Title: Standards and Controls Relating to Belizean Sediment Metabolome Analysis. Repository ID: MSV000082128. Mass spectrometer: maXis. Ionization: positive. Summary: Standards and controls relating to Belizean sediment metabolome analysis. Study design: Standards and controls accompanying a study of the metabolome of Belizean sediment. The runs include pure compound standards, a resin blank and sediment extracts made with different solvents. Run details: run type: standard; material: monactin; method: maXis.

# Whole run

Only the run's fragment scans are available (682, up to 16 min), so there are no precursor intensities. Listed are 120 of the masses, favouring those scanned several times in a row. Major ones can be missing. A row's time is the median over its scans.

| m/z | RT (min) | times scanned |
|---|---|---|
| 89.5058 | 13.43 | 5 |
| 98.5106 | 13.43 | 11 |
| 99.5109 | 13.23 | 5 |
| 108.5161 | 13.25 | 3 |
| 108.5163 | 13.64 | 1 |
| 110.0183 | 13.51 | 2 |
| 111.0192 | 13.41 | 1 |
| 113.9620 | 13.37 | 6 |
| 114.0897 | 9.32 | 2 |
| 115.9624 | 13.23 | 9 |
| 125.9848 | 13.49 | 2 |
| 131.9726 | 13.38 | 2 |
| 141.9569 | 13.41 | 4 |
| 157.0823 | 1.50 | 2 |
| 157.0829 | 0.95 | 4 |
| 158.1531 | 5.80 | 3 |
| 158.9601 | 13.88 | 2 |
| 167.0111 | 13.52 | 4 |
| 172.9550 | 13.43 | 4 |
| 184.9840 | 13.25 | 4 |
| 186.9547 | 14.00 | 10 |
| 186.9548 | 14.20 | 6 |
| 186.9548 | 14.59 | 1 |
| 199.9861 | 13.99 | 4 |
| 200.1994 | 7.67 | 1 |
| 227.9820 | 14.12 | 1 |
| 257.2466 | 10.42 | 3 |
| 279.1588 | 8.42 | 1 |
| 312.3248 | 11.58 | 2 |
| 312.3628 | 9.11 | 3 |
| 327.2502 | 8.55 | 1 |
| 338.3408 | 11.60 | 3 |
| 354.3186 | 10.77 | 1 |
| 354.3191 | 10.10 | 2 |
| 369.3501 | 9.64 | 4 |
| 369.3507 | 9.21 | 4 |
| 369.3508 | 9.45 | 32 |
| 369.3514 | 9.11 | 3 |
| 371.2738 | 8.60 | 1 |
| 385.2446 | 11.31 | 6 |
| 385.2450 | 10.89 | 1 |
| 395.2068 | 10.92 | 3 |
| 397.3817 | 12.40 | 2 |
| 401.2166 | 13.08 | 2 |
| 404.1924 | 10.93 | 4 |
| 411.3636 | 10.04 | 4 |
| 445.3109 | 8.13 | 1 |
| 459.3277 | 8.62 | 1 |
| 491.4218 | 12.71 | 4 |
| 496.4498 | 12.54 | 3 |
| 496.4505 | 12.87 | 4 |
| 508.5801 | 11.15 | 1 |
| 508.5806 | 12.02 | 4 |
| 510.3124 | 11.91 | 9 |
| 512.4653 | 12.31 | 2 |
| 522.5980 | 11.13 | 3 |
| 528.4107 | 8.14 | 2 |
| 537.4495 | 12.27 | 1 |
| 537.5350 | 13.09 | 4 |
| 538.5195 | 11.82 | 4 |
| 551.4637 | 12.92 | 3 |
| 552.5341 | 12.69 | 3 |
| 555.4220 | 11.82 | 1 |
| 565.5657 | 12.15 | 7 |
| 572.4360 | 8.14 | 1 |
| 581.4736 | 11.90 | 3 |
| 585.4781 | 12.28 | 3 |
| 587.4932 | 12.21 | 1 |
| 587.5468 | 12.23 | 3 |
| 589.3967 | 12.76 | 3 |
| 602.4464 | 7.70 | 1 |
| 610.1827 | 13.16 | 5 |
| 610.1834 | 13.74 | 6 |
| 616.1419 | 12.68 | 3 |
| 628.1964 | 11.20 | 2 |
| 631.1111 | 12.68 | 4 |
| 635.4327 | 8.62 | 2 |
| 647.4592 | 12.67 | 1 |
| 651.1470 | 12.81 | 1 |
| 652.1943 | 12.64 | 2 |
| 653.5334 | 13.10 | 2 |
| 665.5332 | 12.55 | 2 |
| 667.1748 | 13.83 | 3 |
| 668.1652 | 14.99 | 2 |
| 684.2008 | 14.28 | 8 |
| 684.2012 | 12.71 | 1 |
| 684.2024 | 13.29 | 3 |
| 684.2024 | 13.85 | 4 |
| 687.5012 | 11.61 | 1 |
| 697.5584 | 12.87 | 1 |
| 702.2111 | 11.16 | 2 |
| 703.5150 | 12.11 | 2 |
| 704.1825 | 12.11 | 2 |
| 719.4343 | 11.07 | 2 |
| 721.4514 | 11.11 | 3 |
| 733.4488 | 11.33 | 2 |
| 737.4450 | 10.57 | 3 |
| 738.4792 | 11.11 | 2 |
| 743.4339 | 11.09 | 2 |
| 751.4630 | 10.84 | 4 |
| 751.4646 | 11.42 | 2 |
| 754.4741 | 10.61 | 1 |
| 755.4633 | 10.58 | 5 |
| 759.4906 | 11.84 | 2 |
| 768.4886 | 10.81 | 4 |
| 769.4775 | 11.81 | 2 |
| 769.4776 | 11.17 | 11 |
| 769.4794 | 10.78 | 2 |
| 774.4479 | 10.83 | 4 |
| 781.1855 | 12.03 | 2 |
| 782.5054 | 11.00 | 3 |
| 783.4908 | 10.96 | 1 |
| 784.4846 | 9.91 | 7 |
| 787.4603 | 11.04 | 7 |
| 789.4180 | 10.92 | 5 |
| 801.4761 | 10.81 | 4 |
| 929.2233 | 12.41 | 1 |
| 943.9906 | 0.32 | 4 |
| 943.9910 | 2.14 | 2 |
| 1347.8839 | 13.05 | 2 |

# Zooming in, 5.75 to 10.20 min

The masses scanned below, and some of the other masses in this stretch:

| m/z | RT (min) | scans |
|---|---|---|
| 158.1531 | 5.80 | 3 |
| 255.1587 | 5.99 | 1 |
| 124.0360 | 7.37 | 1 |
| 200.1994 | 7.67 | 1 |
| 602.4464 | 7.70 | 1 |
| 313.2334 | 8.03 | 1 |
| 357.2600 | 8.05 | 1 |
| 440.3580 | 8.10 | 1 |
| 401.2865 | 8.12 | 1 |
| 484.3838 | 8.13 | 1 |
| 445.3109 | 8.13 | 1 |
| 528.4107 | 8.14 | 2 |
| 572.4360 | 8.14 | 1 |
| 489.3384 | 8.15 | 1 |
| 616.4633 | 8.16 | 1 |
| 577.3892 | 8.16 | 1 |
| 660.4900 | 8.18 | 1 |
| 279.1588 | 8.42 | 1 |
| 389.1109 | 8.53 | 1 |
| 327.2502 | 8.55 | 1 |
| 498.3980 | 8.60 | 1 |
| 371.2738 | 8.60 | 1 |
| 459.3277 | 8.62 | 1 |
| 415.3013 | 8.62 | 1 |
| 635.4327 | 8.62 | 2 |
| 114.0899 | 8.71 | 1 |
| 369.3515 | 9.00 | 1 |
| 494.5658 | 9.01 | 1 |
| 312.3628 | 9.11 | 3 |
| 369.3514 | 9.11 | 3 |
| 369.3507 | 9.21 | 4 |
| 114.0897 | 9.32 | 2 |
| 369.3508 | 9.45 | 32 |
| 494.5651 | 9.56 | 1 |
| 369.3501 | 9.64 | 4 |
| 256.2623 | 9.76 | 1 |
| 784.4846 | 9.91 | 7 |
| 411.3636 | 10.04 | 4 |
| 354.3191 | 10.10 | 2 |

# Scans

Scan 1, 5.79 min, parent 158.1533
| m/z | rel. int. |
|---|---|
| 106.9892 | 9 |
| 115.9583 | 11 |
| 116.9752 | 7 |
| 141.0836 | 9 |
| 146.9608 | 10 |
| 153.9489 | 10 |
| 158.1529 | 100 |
Best ion formula, uncertain: C9H20NO+. This scan alone may not settle the call.

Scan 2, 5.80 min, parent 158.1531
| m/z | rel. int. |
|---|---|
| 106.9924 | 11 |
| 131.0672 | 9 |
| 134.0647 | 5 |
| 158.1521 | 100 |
Best ion formula, uncertain: C9H20NO+. This scan alone may not settle the call.

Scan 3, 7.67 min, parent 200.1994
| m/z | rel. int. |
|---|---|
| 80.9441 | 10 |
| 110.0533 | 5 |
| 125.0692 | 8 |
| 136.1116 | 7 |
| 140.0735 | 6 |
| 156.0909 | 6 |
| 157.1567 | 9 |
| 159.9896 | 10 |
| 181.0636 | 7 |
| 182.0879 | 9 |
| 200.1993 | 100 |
Best ion formula, uncertain: C12H26NO+. This scan alone may not settle the call.

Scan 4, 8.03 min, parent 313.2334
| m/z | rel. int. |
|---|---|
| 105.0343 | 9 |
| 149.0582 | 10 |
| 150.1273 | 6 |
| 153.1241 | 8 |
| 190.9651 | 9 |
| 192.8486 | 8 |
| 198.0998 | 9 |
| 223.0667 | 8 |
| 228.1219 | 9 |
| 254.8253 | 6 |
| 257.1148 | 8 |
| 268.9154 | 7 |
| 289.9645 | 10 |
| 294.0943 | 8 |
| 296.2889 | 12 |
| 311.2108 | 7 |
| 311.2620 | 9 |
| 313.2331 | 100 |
Best ion formula, uncertain: C16H34NaO4+. Another ion of the same compound would help confirm this.

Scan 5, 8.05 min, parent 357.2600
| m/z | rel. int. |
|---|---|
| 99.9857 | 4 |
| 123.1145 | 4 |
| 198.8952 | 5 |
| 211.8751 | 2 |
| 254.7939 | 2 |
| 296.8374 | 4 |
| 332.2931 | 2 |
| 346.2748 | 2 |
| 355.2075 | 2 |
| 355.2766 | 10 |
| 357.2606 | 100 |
The ion is C18H38NaO5+. Another ion of the same compound would help confirm this.

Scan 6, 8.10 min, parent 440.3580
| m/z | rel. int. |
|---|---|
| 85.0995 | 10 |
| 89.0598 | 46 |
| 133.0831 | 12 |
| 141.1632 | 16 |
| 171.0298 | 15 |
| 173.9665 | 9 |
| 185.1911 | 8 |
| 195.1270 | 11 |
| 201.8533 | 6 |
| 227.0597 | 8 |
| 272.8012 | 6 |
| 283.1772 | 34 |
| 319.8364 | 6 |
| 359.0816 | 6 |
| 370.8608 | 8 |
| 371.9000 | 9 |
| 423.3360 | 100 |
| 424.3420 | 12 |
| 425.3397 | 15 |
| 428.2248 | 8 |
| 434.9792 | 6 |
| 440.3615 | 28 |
The ion is C22H50NO7+. This scan alone may not settle the call.

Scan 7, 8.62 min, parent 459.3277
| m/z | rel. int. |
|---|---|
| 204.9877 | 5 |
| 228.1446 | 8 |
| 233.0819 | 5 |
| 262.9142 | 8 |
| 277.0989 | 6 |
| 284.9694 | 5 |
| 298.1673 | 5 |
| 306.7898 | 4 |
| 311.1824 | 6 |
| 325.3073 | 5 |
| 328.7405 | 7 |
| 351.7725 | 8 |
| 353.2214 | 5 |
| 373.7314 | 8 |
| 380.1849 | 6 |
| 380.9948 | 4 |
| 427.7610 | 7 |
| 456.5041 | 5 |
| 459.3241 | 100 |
Best ion formula, uncertain: C23H48NaO7+. Another ion of the same compound would help confirm this.

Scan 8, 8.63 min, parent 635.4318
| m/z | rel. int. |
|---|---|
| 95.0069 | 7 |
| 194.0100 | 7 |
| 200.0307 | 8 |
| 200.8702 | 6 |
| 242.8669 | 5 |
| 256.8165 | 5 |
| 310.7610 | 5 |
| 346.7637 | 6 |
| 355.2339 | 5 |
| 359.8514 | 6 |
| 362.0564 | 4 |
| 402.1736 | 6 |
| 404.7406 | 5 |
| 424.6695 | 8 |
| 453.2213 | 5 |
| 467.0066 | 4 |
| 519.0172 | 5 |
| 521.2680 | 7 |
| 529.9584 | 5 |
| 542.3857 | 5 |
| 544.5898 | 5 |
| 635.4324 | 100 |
Best ion formula, uncertain: C31H64NaO11+. Another ion of the same compound would help confirm this.

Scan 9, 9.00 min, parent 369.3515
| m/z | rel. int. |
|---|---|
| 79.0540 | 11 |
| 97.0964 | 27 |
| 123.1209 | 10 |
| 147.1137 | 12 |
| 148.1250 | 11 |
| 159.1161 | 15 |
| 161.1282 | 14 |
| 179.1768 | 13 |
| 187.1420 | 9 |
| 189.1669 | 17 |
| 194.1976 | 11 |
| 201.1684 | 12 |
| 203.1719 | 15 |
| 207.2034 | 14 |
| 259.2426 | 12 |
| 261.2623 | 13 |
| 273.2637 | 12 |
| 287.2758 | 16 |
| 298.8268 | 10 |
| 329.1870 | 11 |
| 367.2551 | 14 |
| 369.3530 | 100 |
Fragments with one fitting formula: 159.1161 C12H15+, 79.0540 C6H7+.

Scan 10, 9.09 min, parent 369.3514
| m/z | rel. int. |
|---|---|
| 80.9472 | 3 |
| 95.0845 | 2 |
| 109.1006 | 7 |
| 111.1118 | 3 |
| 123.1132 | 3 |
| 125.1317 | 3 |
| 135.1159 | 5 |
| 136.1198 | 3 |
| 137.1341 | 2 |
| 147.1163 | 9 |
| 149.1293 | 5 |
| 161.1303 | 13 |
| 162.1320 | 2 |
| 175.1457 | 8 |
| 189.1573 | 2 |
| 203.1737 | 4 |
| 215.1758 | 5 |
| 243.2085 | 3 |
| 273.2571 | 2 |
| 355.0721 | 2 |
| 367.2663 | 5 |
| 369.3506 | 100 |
The ion is C27H45+.

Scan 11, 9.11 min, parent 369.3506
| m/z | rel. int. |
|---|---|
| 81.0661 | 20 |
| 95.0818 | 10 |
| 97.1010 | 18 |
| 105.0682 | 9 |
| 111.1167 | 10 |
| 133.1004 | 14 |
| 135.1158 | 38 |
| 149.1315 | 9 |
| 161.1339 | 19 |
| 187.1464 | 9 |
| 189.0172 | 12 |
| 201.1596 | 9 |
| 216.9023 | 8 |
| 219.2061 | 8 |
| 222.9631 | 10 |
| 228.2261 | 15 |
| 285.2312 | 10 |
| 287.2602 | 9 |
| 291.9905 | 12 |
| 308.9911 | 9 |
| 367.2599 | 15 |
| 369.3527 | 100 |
Fragments with one fitting formula: 149.1315 C11H17+, 135.1158 C10H15+, 133.1004 C10H13+, 111.1167 C8H15+, 97.1010 C7H13+.

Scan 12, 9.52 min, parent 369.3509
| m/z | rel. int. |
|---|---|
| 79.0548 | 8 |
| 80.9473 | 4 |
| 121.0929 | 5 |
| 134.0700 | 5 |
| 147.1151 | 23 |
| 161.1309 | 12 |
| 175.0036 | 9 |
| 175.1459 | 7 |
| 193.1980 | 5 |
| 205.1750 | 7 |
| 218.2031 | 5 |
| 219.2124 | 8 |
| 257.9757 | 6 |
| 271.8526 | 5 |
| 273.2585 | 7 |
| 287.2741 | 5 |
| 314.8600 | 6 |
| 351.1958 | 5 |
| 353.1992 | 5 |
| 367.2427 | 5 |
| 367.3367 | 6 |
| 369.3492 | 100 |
The ion is C27H45+. This scan alone may not settle the call.

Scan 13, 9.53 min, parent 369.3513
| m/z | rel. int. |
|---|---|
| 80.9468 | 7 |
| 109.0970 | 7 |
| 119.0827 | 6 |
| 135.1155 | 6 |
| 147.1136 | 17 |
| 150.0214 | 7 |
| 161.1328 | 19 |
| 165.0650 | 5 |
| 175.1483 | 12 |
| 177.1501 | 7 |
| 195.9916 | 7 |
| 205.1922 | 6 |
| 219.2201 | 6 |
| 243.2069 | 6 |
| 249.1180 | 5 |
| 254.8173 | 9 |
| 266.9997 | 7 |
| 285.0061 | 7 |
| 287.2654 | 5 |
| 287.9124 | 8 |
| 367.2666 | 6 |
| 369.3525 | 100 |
Fragments with one fitting formula: 135.1155 C10H15+.

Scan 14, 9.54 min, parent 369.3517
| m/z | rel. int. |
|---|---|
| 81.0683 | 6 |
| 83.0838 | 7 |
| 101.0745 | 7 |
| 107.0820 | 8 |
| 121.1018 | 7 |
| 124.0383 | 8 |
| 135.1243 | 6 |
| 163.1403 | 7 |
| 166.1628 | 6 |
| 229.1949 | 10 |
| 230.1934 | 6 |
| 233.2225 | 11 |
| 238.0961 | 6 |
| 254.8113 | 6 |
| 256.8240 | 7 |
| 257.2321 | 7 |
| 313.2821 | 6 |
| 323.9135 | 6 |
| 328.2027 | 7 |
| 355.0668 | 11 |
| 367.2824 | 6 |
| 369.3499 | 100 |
The ion is C27H45+. This scan alone may not settle the call.

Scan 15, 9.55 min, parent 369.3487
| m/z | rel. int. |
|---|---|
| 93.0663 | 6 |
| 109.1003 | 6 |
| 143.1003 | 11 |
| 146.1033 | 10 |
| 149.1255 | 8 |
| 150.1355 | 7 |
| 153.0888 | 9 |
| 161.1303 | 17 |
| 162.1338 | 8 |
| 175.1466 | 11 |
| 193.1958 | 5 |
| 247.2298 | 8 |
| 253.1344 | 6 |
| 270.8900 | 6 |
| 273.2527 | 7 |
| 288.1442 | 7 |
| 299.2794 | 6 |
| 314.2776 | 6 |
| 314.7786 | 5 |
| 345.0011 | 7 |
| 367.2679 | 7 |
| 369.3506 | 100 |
Fragments with one fitting formula: 109.1003 C8H13+.

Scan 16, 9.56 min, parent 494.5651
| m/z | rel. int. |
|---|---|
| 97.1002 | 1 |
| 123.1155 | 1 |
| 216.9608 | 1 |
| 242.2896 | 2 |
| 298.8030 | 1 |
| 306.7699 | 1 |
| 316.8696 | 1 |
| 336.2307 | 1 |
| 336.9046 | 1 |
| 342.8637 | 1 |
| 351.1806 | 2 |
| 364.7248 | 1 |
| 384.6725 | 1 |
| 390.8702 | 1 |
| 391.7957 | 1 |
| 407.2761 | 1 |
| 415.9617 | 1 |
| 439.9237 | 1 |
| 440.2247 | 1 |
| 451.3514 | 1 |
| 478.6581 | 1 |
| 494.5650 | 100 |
Best ion formula, uncertain: C34H72N+.

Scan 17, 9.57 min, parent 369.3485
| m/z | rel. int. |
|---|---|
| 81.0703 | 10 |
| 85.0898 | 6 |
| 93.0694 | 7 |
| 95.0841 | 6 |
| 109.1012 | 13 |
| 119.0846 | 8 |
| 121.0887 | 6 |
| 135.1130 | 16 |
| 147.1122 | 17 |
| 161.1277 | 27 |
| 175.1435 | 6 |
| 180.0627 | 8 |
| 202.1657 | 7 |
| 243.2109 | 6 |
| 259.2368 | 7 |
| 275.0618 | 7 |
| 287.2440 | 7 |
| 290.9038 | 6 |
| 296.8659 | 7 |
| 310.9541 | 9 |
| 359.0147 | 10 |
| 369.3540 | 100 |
Fragments with one fitting formula: 161.1277 C7H17N2O2+, 147.1122 C6H15N2O2+, 119.0846 C9H11+, 93.0694 C7H9+.

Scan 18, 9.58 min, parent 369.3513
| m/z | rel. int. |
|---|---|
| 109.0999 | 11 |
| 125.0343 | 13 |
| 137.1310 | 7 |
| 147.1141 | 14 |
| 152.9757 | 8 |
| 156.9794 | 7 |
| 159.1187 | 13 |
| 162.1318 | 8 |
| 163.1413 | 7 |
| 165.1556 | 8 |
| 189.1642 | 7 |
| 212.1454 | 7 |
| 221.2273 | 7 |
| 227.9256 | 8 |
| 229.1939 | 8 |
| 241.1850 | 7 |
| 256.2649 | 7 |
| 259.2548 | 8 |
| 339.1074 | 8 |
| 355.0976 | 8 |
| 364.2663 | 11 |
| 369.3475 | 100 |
The ion is C27H45+. This scan alone may not settle the call.

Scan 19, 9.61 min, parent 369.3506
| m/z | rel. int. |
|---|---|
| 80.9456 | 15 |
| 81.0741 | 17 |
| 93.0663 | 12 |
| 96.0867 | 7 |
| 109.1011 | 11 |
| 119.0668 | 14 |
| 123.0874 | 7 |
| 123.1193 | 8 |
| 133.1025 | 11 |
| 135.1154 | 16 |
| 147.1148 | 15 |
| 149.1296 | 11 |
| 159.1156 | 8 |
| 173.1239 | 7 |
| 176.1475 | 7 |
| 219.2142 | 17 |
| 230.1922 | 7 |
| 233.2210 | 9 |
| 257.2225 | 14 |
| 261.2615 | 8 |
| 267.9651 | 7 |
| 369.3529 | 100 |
Fragments with one fitting formula: 159.1156 C12H15+, 135.1154 C10H15+, 109.1011 C8H13+.

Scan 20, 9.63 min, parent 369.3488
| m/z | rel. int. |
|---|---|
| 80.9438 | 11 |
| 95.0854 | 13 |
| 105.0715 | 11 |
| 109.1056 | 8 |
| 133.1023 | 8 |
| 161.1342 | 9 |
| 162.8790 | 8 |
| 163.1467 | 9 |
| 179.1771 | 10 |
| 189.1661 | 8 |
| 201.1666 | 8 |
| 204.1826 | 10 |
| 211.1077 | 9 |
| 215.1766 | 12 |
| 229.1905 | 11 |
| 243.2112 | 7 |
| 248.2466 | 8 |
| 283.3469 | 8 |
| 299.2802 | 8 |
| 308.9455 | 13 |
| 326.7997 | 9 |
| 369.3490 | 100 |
Best ion formula, uncertain: C27H45+. This scan alone may not settle the call.

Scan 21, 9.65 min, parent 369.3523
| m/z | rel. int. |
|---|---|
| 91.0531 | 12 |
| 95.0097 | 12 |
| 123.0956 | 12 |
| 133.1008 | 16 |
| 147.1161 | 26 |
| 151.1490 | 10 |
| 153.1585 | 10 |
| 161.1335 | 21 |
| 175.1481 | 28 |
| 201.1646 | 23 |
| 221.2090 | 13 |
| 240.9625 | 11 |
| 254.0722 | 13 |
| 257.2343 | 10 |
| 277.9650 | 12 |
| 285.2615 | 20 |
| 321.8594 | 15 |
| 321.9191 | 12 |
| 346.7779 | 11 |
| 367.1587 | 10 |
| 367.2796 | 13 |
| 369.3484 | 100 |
Best ion formula, uncertain: C27H45+. This scan alone may not settle the call.

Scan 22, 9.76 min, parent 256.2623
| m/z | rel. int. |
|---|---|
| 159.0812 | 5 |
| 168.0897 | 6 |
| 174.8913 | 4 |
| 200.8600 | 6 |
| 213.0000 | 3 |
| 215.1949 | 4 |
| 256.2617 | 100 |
Best ion formula, uncertain: C16H34NO+. May be an in-source fragment.

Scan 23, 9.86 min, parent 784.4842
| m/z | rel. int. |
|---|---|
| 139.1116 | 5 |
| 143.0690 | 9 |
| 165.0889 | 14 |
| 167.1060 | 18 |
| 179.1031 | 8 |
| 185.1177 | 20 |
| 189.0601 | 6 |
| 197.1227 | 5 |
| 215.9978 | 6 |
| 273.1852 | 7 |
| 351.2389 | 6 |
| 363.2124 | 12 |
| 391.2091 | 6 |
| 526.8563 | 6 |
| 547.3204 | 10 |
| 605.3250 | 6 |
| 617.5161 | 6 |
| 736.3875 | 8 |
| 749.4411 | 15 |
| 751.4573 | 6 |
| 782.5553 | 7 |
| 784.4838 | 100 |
Fragments with one fitting formula: 167.1060 C10H15O2+, 143.0690 C7H11O3+.

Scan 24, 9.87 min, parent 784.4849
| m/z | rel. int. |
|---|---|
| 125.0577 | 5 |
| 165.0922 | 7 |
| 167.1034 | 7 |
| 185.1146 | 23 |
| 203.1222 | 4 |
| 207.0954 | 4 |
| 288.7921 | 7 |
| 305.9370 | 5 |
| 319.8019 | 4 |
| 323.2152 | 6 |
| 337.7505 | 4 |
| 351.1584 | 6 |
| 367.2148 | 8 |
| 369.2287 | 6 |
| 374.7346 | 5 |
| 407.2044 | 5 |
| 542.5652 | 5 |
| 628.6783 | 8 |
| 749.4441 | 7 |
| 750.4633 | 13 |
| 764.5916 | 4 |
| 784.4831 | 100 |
Neutral losses: H2O + NH3 to 749.4441. Best ion formula, uncertain: C41H70NO13+. This scan alone may not settle the call.

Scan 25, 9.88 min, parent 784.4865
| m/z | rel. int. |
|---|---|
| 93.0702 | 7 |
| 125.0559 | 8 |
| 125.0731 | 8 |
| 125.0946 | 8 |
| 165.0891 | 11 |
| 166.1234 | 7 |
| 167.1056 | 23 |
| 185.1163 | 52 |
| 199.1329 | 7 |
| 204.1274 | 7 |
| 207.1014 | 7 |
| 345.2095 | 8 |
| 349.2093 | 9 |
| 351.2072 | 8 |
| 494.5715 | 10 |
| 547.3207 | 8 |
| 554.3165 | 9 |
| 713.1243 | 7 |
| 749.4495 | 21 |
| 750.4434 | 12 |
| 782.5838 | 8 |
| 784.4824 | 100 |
Best ion formula, uncertain: C41H70NO13+. This scan alone may not settle the call.

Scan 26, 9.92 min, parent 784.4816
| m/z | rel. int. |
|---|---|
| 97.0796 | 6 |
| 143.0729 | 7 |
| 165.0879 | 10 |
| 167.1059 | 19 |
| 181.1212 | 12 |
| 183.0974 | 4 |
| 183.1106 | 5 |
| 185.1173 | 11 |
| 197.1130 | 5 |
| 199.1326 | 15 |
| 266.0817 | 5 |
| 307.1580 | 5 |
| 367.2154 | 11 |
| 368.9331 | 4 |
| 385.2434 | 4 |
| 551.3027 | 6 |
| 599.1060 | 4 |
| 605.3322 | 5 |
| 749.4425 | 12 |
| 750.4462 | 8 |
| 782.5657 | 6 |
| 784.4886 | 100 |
Neutral losses: H2O + NH3 to 749.4425. Fragments with one fitting formula: 167.1059 C10H15O2+.

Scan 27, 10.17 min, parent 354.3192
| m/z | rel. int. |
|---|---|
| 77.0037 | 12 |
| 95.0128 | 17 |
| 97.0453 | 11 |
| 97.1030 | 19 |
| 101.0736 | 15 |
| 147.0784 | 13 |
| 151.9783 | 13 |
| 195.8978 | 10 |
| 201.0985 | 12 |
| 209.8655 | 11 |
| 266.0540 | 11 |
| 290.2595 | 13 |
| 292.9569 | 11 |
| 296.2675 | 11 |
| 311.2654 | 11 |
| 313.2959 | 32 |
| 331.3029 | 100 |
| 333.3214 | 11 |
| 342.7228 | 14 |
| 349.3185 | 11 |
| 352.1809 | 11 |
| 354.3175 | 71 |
Fragments with one fitting formula: 95.0128 C5H3O2+.

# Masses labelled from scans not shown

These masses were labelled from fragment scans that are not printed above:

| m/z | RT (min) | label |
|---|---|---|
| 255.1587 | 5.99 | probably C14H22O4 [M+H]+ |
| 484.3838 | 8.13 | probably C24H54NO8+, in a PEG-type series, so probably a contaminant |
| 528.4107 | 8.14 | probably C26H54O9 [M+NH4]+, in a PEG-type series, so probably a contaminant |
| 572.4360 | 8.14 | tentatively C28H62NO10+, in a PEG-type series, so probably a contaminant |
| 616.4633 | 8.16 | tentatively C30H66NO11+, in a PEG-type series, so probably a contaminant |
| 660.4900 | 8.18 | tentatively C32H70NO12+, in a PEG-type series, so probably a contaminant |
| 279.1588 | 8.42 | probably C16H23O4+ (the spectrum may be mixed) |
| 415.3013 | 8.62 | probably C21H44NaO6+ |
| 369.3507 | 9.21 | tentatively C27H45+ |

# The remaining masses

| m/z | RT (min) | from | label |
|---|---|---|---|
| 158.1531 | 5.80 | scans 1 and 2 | tentatively C9H20NO+ |
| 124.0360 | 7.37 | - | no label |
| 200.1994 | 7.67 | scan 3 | tentatively C12H26NO+ |
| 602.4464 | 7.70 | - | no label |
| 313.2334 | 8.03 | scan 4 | tentatively C16H34NaO4+ |
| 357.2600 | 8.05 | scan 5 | probably C18H38NaO5+ |
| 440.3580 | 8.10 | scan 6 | probably C22H50NO7+, in a PEG-type series, so probably a contaminant |
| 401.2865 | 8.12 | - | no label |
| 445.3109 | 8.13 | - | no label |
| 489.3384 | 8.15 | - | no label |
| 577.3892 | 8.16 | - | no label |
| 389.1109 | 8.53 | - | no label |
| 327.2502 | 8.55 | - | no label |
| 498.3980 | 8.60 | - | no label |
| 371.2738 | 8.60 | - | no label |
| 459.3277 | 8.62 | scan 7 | tentatively C23H48NaO7+ |
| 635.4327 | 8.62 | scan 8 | tentatively C31H64NaO11+ |
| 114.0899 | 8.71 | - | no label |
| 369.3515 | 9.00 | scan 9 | no label |
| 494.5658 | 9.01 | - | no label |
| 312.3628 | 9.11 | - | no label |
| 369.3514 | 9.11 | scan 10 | probably C27H45+ |
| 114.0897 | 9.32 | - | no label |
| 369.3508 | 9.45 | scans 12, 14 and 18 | probably C27H45+ |
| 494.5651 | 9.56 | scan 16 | tentatively C34H72N+ |
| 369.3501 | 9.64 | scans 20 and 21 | tentatively C27H45+ |
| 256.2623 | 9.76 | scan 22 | tentatively C16H34NO+ |
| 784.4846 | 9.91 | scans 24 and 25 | tentatively C41H70NO13+ |
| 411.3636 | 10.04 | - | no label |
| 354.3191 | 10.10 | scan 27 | no label |